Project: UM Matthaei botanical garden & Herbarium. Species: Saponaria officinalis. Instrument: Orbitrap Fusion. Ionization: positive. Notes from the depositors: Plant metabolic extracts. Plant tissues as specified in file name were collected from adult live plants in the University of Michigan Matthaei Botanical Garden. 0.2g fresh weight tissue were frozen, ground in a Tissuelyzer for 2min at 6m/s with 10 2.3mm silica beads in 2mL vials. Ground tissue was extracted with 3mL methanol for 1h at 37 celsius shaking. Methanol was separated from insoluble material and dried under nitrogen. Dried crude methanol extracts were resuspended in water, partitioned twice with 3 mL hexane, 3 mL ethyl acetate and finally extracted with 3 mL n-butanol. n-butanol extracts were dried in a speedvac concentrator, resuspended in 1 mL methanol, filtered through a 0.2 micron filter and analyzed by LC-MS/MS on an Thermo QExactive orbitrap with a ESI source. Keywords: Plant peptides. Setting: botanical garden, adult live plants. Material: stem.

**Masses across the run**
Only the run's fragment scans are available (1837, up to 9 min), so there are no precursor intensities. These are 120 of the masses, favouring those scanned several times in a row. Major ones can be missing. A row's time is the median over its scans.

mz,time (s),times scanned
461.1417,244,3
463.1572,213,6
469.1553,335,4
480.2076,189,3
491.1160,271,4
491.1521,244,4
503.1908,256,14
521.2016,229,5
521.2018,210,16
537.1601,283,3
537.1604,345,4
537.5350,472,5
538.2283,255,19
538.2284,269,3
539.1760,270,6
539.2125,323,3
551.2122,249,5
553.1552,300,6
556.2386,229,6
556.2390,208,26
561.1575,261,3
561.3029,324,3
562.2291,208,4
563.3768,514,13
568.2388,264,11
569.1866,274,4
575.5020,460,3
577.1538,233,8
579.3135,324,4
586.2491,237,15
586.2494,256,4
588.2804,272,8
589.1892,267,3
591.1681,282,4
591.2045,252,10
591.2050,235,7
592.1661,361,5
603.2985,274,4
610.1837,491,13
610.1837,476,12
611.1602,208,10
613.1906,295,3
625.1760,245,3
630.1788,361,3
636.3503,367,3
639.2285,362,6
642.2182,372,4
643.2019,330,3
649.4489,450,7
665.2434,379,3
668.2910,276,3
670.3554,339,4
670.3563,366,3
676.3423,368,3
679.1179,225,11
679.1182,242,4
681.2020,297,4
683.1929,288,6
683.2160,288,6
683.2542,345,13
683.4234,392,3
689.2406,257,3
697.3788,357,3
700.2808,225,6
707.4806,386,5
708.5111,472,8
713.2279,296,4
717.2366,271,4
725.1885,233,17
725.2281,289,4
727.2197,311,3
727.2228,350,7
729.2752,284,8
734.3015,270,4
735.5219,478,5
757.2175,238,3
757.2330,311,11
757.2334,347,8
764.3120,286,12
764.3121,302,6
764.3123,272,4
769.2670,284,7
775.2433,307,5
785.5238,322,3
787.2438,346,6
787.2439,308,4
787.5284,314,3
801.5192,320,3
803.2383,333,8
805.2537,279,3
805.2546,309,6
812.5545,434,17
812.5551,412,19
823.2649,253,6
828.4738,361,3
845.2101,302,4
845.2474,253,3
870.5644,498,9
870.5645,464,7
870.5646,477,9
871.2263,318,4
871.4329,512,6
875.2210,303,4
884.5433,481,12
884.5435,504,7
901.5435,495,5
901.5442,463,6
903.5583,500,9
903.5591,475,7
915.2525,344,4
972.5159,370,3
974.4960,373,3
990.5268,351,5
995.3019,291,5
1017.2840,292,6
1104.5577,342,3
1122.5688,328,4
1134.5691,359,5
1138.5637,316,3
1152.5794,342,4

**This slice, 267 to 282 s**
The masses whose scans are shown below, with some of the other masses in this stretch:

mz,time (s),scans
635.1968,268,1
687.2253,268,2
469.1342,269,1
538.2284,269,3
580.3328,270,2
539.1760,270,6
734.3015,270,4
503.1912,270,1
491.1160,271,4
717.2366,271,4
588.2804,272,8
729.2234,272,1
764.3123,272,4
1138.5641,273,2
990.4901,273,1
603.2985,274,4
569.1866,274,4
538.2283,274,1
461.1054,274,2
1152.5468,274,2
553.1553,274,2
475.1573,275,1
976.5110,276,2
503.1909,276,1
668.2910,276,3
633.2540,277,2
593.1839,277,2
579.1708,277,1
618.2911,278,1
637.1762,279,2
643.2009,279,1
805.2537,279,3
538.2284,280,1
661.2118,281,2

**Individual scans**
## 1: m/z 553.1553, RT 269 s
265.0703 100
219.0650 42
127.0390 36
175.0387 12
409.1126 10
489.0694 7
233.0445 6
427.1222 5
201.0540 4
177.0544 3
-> C25H29O14+; most likely C25H28O14 as [M+H]+. No structure assigned. Confidence 0.84.
Assigned peaks:
  175.0387 = C10H7O3+
  201.0540 = C12H9O3+
  219.0650 = C12H11O4+
  233.0445 = C12H9O5+
  265.0703 = C13H13O6+
  409.1126 = C19H21O10+

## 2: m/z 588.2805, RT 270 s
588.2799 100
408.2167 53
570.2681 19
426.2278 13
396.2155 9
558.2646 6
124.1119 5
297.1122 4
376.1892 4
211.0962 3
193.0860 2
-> C31H42NO10+; most likely C31H41NO10 as [M+H]+. No structure assigned. Confidence 0.89.
Assigned peaks:
  124.1119 = C8H14N+
  211.0962 = C11H15O4+
  297.1122 = C18H17O4+
  408.2167 = C25H30NO4+
  426.2278 = C25H32NO5+
  570.2681 = C31H40NO9+ loss of H2O
  588.2799 = precursor

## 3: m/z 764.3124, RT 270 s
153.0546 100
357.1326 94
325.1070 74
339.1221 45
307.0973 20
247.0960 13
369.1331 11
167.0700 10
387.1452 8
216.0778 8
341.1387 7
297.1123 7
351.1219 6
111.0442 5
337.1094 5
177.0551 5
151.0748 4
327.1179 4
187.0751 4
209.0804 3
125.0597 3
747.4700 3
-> Tentatively COc1cc(C(O)C(CO)Oc2c(OC)cc(C3Oc4c(OC)cc(C=CCO)cc4C3COC3OC(CO)C(O)C(O)C3O)cc2OC)ccc1O or a related isomer (C37H46O16, [M+NH4]+). Confidence 0.50.
Structure candidates for C37H46O16 [M+NH4]+, most likely first:
  COc1cc(C(O)C(CO)Oc2c(OC)cc(C3Oc4c(OC)cc(C=CCO)cc4C3COC3OC(CO)C(O)C(O)C3O)cc2OC)ccc1O, p=0.13
  COc1cc(C(O)C(CO)Oc2c(OC)cc(C3Oc4c(OC)cc(C=CCO)cc4C3CO)cc2OC)ccc1OC1OC(CO)C(O)C(O)C1O (in silico), p=0.03
  something else, p=0.84
Assigned peaks:
  111.0442 = C6H7O2+
  151.0748 = C9H11O2+
  153.0546 = C8H9O3+
  167.0700 = C9H11O3+
  177.0551 = C10H9O3+
  247.0960 = C14H15O4+
  297.1123 = C18H17O4+
  307.0973 = C19H15O4+
  325.1070 = C19H17O5+
  339.1221 = C20H19O5+
  341.1387 = C20H21O5+
  351.1219 = C21H19O5+
  357.1326 = C20H21O6+
  369.1331 = C21H21O6+

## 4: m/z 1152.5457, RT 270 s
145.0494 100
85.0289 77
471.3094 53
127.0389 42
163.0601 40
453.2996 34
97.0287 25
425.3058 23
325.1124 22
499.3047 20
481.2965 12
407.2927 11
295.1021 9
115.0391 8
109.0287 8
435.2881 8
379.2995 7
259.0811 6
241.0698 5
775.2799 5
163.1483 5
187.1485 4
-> By mass alone: 163.0601 C6H11O5+, 145.0494 C6H9O4+, 115.0391 C5H7O3+, 109.0287 C6H5O2+, 97.0287 C5H5O2+. Possible markers: 163.0601 (hexose oxonium). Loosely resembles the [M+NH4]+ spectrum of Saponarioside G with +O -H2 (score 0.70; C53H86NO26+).

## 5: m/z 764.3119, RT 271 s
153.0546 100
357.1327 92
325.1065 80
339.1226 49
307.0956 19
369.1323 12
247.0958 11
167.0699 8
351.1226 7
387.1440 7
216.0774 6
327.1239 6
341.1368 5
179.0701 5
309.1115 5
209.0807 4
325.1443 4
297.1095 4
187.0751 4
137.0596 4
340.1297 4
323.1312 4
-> Tentatively COc1cc(C(O)C(CO)Oc2c(OC)cc(C3Oc4c(OC)cc(C=CCO)cc4C3COC3OC(CO)C(O)C(O)C3O)cc2OC)ccc1O or a related isomer (C37H46O16, [M+NH4]+). Confidence 0.50. Class: 2-arylbenzofuran flavonoids.
Structure candidates for C37H46O16 [M+NH4]+, most likely first:
  COc1cc(C(O)C(CO)Oc2c(OC)cc(C3Oc4c(OC)cc(C=CCO)cc4C3COC3OC(CO)C(O)C(O)C3O)cc2OC)ccc1O, p=0.13
  COc1cc(C(O)C(CO)Oc2c(OC)cc(C3Oc4c(OC)cc(C=CCO)cc4C3CO)cc2OC)ccc1OC1OC(CO)C(O)C(O)C1O (in silico), p=0.03
  something else, p=0.84
Assigned peaks:
  153.0546 = C8H9O3+
  167.0699 = C9H11O3+
  179.0701 = C10H11O3+
  187.0751 = C12H11O2+
  209.0807 = C11H13O4+
  247.0958 = C14H15O4+
  307.0956 = C19H15O4+
  309.1115 = C19H17O4+
  325.1065 = C19H17O5+
  325.1443 = C20H21O4+
  339.1226 = C20H19O5+
  351.1226 = C21H19O5+
  357.1327 = C20H21O6+
  369.1323 = C21H21O6+
  387.1440 = C21H23O7+

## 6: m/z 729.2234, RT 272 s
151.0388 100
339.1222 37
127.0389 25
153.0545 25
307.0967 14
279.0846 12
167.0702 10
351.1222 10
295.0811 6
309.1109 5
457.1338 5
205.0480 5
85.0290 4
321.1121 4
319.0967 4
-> C32H41O19+; most likely C32H40O19 as [M+H]+. No structure assigned. Confidence 0.73.
Assigned peaks:
  85.0290 = C4H5O2+
  151.0388 = C8H7O3+
  153.0545 = C8H9O3+
  167.0702 = C9H11O3+
  295.0811 = C14H15O7+
  307.0967 = C19H15O4+
  339.1222 = C20H19O5+
  351.1222 = C21H19O5+
  457.1338 = C20H25O12+

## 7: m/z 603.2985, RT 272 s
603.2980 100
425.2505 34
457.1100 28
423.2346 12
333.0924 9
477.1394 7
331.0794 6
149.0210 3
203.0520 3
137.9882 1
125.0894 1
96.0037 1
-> Best ion formula, uncertain: C27H48NaO13+. Confidence 0.66.
Assigned peaks:
  149.0210 = C6H6NaO3+
  203.0520 = C6H12NaO6+
  423.2346 = C21H36NaO7+
  425.2505 = C21H38NaO7+
  603.2980 = precursor

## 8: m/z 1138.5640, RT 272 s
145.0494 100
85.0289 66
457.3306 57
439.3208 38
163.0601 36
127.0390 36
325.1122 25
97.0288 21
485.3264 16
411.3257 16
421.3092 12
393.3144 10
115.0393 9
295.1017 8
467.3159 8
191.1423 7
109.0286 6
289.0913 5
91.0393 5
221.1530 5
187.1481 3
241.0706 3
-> [M+NH4]+ of C53H84O25. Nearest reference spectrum Saponarioside G, CC1(C)CCC2(C(=O)OC3OC(COC4OC(CO)C(O)C(O)C4O)C(O)C(OC4OC(CO)C(O)C(O)C4O)C3O)C(O)CC3(C)C(=CCC4C5(C)CCC(OC6OCC(O)C(O)C6O)C(C)(C(=O)O)C5CCC43C)C2C1; the fit is partial, so an isomer is as likely.
Assigned peaks:
  85.0289 = C4H5O2+
  97.0288 = C5H5O2+
  115.0393 = C5H7O3+
  145.0494 = C6H9O4+
  163.0601 = C6H11O5+
  289.0913 = C12H17O8+
  295.1017 = C11H19O9+
  325.1122 = C12H21O10+
  439.3208 = C29H43O3+
  457.3306 = C29H45O4+
  485.3264 = C30H45O5+

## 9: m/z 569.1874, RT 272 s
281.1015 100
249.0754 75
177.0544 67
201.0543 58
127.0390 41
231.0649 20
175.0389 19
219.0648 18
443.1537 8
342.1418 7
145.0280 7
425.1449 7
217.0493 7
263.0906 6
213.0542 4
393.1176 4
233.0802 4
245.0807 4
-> C26H33O14+; most likely C26H32O14 as [M+H]+. No structure assigned. Confidence 0.84.
Assigned peaks:
  145.0280 = C9H5O2+
  175.0389 = C10H7O3+
  177.0544 = C10H9O3+
  201.0543 = C12H9O3+
  213.0542 = C13H9O3+
  217.0493 = C12H9O4+
  219.0648 = C12H11O4+
  231.0649 = C13H11O4+
  233.0802 = C13H13O4+
  249.0754 = C13H13O5+
  263.0906 = C14H15O5+
  281.1015 = C14H17O6+
  393.1176 = C19H21O9+
  425.1449 = C20H25O10+
  443.1537 = C20H27O11+

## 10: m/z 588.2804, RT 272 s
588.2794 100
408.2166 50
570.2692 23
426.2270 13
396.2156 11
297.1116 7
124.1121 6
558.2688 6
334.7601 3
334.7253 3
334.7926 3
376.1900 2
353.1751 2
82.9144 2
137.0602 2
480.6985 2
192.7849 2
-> C31H42NO10+; most likely C31H41NO10 as [M+H]+. No structure assigned. Confidence 0.89.
Assigned peaks:
  124.1121 = C8H14N+
  297.1116 = C18H17O4+
  353.1751 = C22H25O4+
  376.1900 = C24H26NO3+
  408.2166 = C25H30NO4+
  426.2270 = C25H32NO5+
  558.2688 = C30H40NO9+ loss of CH2O
  570.2692 = C31H40NO9+ loss of H2O
  588.2794 = precursor

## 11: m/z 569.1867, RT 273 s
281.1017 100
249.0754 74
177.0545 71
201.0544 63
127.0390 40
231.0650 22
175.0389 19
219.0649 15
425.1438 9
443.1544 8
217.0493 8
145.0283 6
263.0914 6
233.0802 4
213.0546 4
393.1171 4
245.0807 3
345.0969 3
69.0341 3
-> Composition C26H33O14+; not identified further. Confidence 0.99.
Assigned peaks:
  145.0283 = C9H5O2+
  175.0389 = C10H7O3+
  177.0545 = C10H9O3+
  201.0544 = C12H9O3+
  217.0493 = C12H9O4+
  219.0649 = C12H11O4+
  231.0650 = C13H11O4+
  233.0802 = C13H13O4+
  249.0754 = C13H13O5+
  263.0914 = C14H15O5+
  281.1017 = C14H17O6+
  425.1438 = C20H25O10+
  443.1544 = C20H27O11+

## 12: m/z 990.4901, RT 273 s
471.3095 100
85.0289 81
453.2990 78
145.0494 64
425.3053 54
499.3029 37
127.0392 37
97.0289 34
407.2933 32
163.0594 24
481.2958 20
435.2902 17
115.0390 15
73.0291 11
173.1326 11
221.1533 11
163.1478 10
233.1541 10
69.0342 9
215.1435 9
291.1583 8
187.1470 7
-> Tentatively CC1(C(=O)O)CCC2(C(=O)OC3OC(COC4OC(CO)C(O)C(O)C4O)C(O)C(O)C3O)CCC3(C)C(=CCC4C5(C)CCC(OC6OCC(O)C(O)C6O)C(C)(C(=O)O)C5CCC43C)C2C1 or a related isomer (C47H72O21, [M+NH4]+). Confidence 0.51.
Assigned peaks:
  69.0342 = C4H5O+
  73.0291 = C3H5O2+
  85.0289 = C4H5O2+
  97.0289 = C5H5O2+
  115.0390 = C5H7O3+
  145.0494 = C6H9O4+
  163.0594 = C6H11O5+
  163.1478 = C12H19+
  173.1326 = C13H17+
  215.1435 = C15H19O+
  221.1533 = C14H21O2+
  233.1541 = C15H21O2+
  291.1583 = C17H23O4+
  407.2933 = C28H39O2+
  425.3053 = C28H41O3+
  435.2902 = C29H39O3+
  453.2990 = C29H41O4+
  471.3095 = C29H43O5+
  481.2958 = C30H41O5+

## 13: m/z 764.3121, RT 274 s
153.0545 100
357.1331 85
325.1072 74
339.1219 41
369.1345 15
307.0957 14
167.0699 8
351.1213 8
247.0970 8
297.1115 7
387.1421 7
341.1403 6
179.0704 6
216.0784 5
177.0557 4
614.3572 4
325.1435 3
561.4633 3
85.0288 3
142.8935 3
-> Tentatively COc1cc(C(O)C(CO)Oc2c(OC)cc(C3Oc4c(OC)cc(C=CCO)cc4C3COC3OC(CO)C(O)C(O)C3O)cc2OC)ccc1O or a related isomer (C37H46O16, [M+NH4]+). Confidence 0.50.
Structure candidates for C37H46O16 [M+NH4]+, most likely first:
  COc1cc(C(O)C(CO)Oc2c(OC)cc(C3Oc4c(OC)cc(C=CCO)cc4C3COC3OC(CO)C(O)C(O)C3O)cc2OC)ccc1O, p=0.13
  COc1cc(C(O)C(CO)Oc2c(OC)cc(C3Oc4c(OC)cc(C=CCO)cc4C3CO)cc2OC)ccc1OC1OC(CO)C(O)C(O)C1O (in silico), p=0.03
  something else, p=0.84
Assigned peaks:
  153.0545 = C8H9O3+
  167.0699 = C9H11O3+
  179.0704 = C10H11O3+
  247.0970 = C14H15O4+
  297.1115 = C18H17O4+
  307.0957 = C19H15O4+
  325.1072 = C19H17O5+
  339.1219 = C20H19O5+
  357.1331 = C20H21O6+

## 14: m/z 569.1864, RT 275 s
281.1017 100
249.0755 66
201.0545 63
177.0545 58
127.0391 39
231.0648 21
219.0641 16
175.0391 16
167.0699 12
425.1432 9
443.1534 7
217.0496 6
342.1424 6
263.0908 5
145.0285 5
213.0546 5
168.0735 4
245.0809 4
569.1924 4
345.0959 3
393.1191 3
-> C26H33O14+; most likely C26H32O14 as [M+H]+. No structure assigned. Confidence 0.84.
Assigned peaks:
  145.0285 = C9H5O2+
  167.0699 = C9H11O3+
  175.0391 = C10H7O3+
  177.0545 = C10H9O3+
  201.0545 = C12H9O3+
  213.0546 = C13H9O3+
  217.0496 = C12H9O4+
  231.0648 = C13H11O4+
  245.0809 = C14H13O4+
  249.0755 = C13H13O5+
  263.0908 = C14H15O5+
  281.1017 = C14H17O6+
  425.1432 = C20H25O10+
  569.1924 = precursor

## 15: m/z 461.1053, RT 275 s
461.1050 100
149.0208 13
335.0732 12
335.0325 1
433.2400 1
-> C20H22NaO11+; most likely C20H22O11 as [M+Na]+. No structure assigned. Confidence 0.97.
Structure candidates for C20H22O11 [M+Na]+, most likely first:
  COc1cc(C(=O)OCC2OC(Oc3c(C)occc3=O)C(O)C(O)C2O)ccc1O (in silico), p=0.23
  something else, p=0.77
Assigned peaks:
  149.0208 = C6H6NaO3+
  335.0732 = C14H16NaO8+
  461.1050 = precursor

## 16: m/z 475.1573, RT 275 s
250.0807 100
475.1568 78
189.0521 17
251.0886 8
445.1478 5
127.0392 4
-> C22H28NaO10+; most likely C22H28O10 as [M+Na]+. No structure assigned. Confidence 0.76.
Structure candidates for C22H28O10 [M+Na]+, most likely first:
  COc1cc(C(=O)C(CO)Oc2c(OC)cc(CC(O)CO)cc2OC)cc(OC)c1O (in silico), p=0.15
  something else, p=0.85
Assigned peaks:
  189.0521 = C9H10NaO3+
  250.0807 = C11H15NaO5+•
  251.0886 = C11H16NaO5+
  445.1478 = C21H26NaO9+ loss of CH2O
  475.1568 = precursor

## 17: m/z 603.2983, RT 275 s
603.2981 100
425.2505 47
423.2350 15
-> C27H48NaO13+; most likely C27H48O13 as [M+Na]+. No structure assigned. This scan alone may not settle the call. Confidence 0.91.
Structure candidates for C27H48O13 [M+Na]+, most likely first:
  C=CC(C)(CCC=C(C)CCC(OC1OC(CO)C(O)C(O)C1O)C(C)(C)O)OC1OC(CO)C(O)C(O)C1O (in silico), p=0.11
  C=CC(C)(CCC=C(C)CCC(O)C(C)(C)OC1OC(CO)C(O)C(O)C1O)OC1OC(CO)C(O)C(O)C1O (in silico), p=0.04
  something else, p=0.85
Assigned peaks:
  423.2350 = C21H36NaO7+
  425.2505 = C21H38NaO7+
  603.2981 = precursor

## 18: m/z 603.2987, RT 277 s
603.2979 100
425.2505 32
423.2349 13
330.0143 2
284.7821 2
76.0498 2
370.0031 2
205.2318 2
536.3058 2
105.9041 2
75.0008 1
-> C27H48NaO13+; most likely C27H48O13 as [M+Na]+. No structure assigned. This scan alone may not settle the call. Confidence 0.91.
Structure candidates for C27H48O13 [M+Na]+, most likely first:
  C=CC(C)(CCC=C(C)CCC(OC1OC(CO)C(O)C(O)C1O)C(C)(C)O)OC1OC(CO)C(O)C(O)C1O (in silico), p=0.11
  C=CC(C)(CCC=C(C)CCC(O)C(C)(C)OC1OC(CO)C(O)C(O)C1O)OC1OC(CO)C(O)C(O)C1O (in silico), p=0.04
  something else, p=0.85
Assigned peaks:
  423.2349 = C21H36NaO7+
  425.2505 = C21H38NaO7+
  603.2979 = precursor

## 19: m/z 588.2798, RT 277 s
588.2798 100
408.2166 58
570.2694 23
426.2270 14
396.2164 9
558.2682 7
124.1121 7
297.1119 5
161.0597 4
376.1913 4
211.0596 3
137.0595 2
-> C31H42NO10+; most likely C31H41NO10 as [M+H]+. No structure assigned. Confidence 0.89.
Assigned peaks:
  124.1121 = C8H14N+
  161.0597 = C10H9O2+
  211.0596 = C10H11O5+
  297.1119 = C18H17O4+
  376.1913 = C24H26NO3+
  396.2164 = C24H30NO4+
  408.2166 = C25H30NO4+
  426.2270 = C25H32NO5+
  558.2682 = C30H40NO9+ loss of CH2O
  570.2694 = C31H40NO9+ loss of H2O
  588.2798 = precursor

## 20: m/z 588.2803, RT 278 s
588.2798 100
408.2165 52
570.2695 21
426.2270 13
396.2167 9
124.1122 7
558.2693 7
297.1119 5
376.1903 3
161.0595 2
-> Composition C31H42NO10+; not identified further. Confidence 0.98.
Assigned peaks:
  124.1122 = C8H14N+
  297.1119 = C18H17O4+
  376.1903 = C24H26NO3+
  396.2167 = C24H30NO4+
  408.2165 = C25H30NO4+
  426.2270 = C25H32NO5+
  558.2693 = C30H40NO9+ loss of CH2O
  570.2695 = C31H40NO9+ loss of H2O
  588.2798 = precursor

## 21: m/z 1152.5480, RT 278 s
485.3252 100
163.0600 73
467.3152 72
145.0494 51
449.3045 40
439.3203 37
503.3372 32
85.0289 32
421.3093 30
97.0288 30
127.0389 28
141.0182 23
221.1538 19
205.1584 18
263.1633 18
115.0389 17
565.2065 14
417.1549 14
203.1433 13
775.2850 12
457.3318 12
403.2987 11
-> By mass alone: 163.0600 C6H11O5+, 145.0494 C6H9O4+, 141.0182 C6H5O4+, 115.0389 C5H7O3+, 97.0288 C5H5O2+. Possible markers: 163.0600 (hexose oxonium).

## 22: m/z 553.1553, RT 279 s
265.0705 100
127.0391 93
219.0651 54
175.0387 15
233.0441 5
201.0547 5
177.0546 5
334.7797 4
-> C25H29O14+; most likely C25H28O14 as [M+H]+. No structure assigned. Confidence 0.85.
Assigned peaks:
  175.0387 = C10H7O3+
  177.0546 = C10H9O3+
  201.0547 = C12H9O3+
  219.0651 = C12H11O4+
  233.0441 = C12H9O5+
  265.0705 = C13H13O6+

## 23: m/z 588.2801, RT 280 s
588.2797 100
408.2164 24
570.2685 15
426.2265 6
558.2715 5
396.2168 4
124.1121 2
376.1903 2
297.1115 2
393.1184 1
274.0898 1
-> C31H42NO10+; most likely C31H41NO10 as [M+H]+. No structure assigned. Confidence 0.89.
Assigned peaks:
  124.1121 = C8H14N+
  297.1115 = C18H17O4+
  376.1903 = C24H26NO3+
  393.1184 = C19H21O9+
  396.2168 = C24H30NO4+
  408.2164 = C25H30NO4+
  426.2265 = C25H32NO5+
  570.2685 = C31H40NO9+ loss of H2O
  588.2797 = precursor

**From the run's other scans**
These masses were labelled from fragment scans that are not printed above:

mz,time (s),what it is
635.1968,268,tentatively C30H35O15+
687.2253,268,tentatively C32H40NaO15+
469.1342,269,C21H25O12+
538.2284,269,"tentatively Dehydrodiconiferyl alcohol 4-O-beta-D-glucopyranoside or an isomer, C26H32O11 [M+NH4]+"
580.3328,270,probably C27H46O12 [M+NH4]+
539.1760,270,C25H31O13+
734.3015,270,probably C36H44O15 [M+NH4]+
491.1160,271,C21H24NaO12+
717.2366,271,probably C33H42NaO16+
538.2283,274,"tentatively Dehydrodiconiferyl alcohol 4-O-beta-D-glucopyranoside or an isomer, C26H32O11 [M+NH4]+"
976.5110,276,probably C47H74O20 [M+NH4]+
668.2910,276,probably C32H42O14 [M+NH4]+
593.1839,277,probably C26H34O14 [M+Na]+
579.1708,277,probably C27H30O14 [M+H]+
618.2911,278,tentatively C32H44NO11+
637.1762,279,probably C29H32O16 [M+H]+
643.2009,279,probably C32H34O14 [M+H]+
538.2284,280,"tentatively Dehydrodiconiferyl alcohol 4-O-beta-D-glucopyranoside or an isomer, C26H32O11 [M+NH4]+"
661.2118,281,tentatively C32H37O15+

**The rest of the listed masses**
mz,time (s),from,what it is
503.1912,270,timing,probably [M+H-H2O]+ of the molecule that gives 538.2283 (C26H32O11)
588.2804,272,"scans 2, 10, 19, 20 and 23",probably C31H41NO10 [M+H]+
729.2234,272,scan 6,probably C32H40O19 [M+H]+
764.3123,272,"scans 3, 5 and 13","tentatively COc1cc(C(O)C(CO)Oc2c(OC)cc(C3Oc4c(OC)cc(C=CCO)cc4C3COC3OC(CO)C(O)C(O)C3O)cc2OC)ccc1O or an isomer, C37H46O16 [M+NH4]+"
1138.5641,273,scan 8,"tentatively Saponarioside G or an isomer, C53H84O25 [M+NH4]+"
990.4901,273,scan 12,"tentatively CC1(C(=O)O)CCC2(C(=O)OC3OC(COC4OC(CO)C(O)C(O)C4O)C(O)C(O)C3O)CCC3(C)C(=CCC4C5(C)CCC(OC6OCC(O)C(O)C6O)C(C)(C(=O)O)C5CCC43C)C2C1 or an isomer, C47H72O21 [M+NH4]+"
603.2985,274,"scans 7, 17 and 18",probably C27H48O13 [M+Na]+
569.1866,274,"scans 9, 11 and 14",probably C26H32O14 [M+H]+
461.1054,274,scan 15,probably C20H22O11 [M+Na]+
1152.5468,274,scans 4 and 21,unlabelled
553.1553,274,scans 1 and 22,probably C25H28O14 [M+H]+
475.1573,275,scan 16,probably C22H28O10 [M+Na]+
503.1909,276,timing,probably [M+H-H2O]+ of the molecule that gives 538.2283 (C26H32O11)
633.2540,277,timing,probably [M+H-H2O]+ of the molecule that gives 668.2910 (C32H42O14)
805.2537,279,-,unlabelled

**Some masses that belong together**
- At 274 s, 3 masses probably come from one molecule, tentatively Dehydrodiconiferyl alcohol 4-O-beta-D-glucopyranoside or an isomer (C26H32O11): 538.2283 [M+NH4]+, 503.1909 [M+H-H2O]+ and 503.1912 [M+H-H2O]+.
- At 276 s, 2 masses probably come from one molecule, C32H42O14: 668.2910 [M+NH4]+ and 633.2540 [M+H-H2O]+.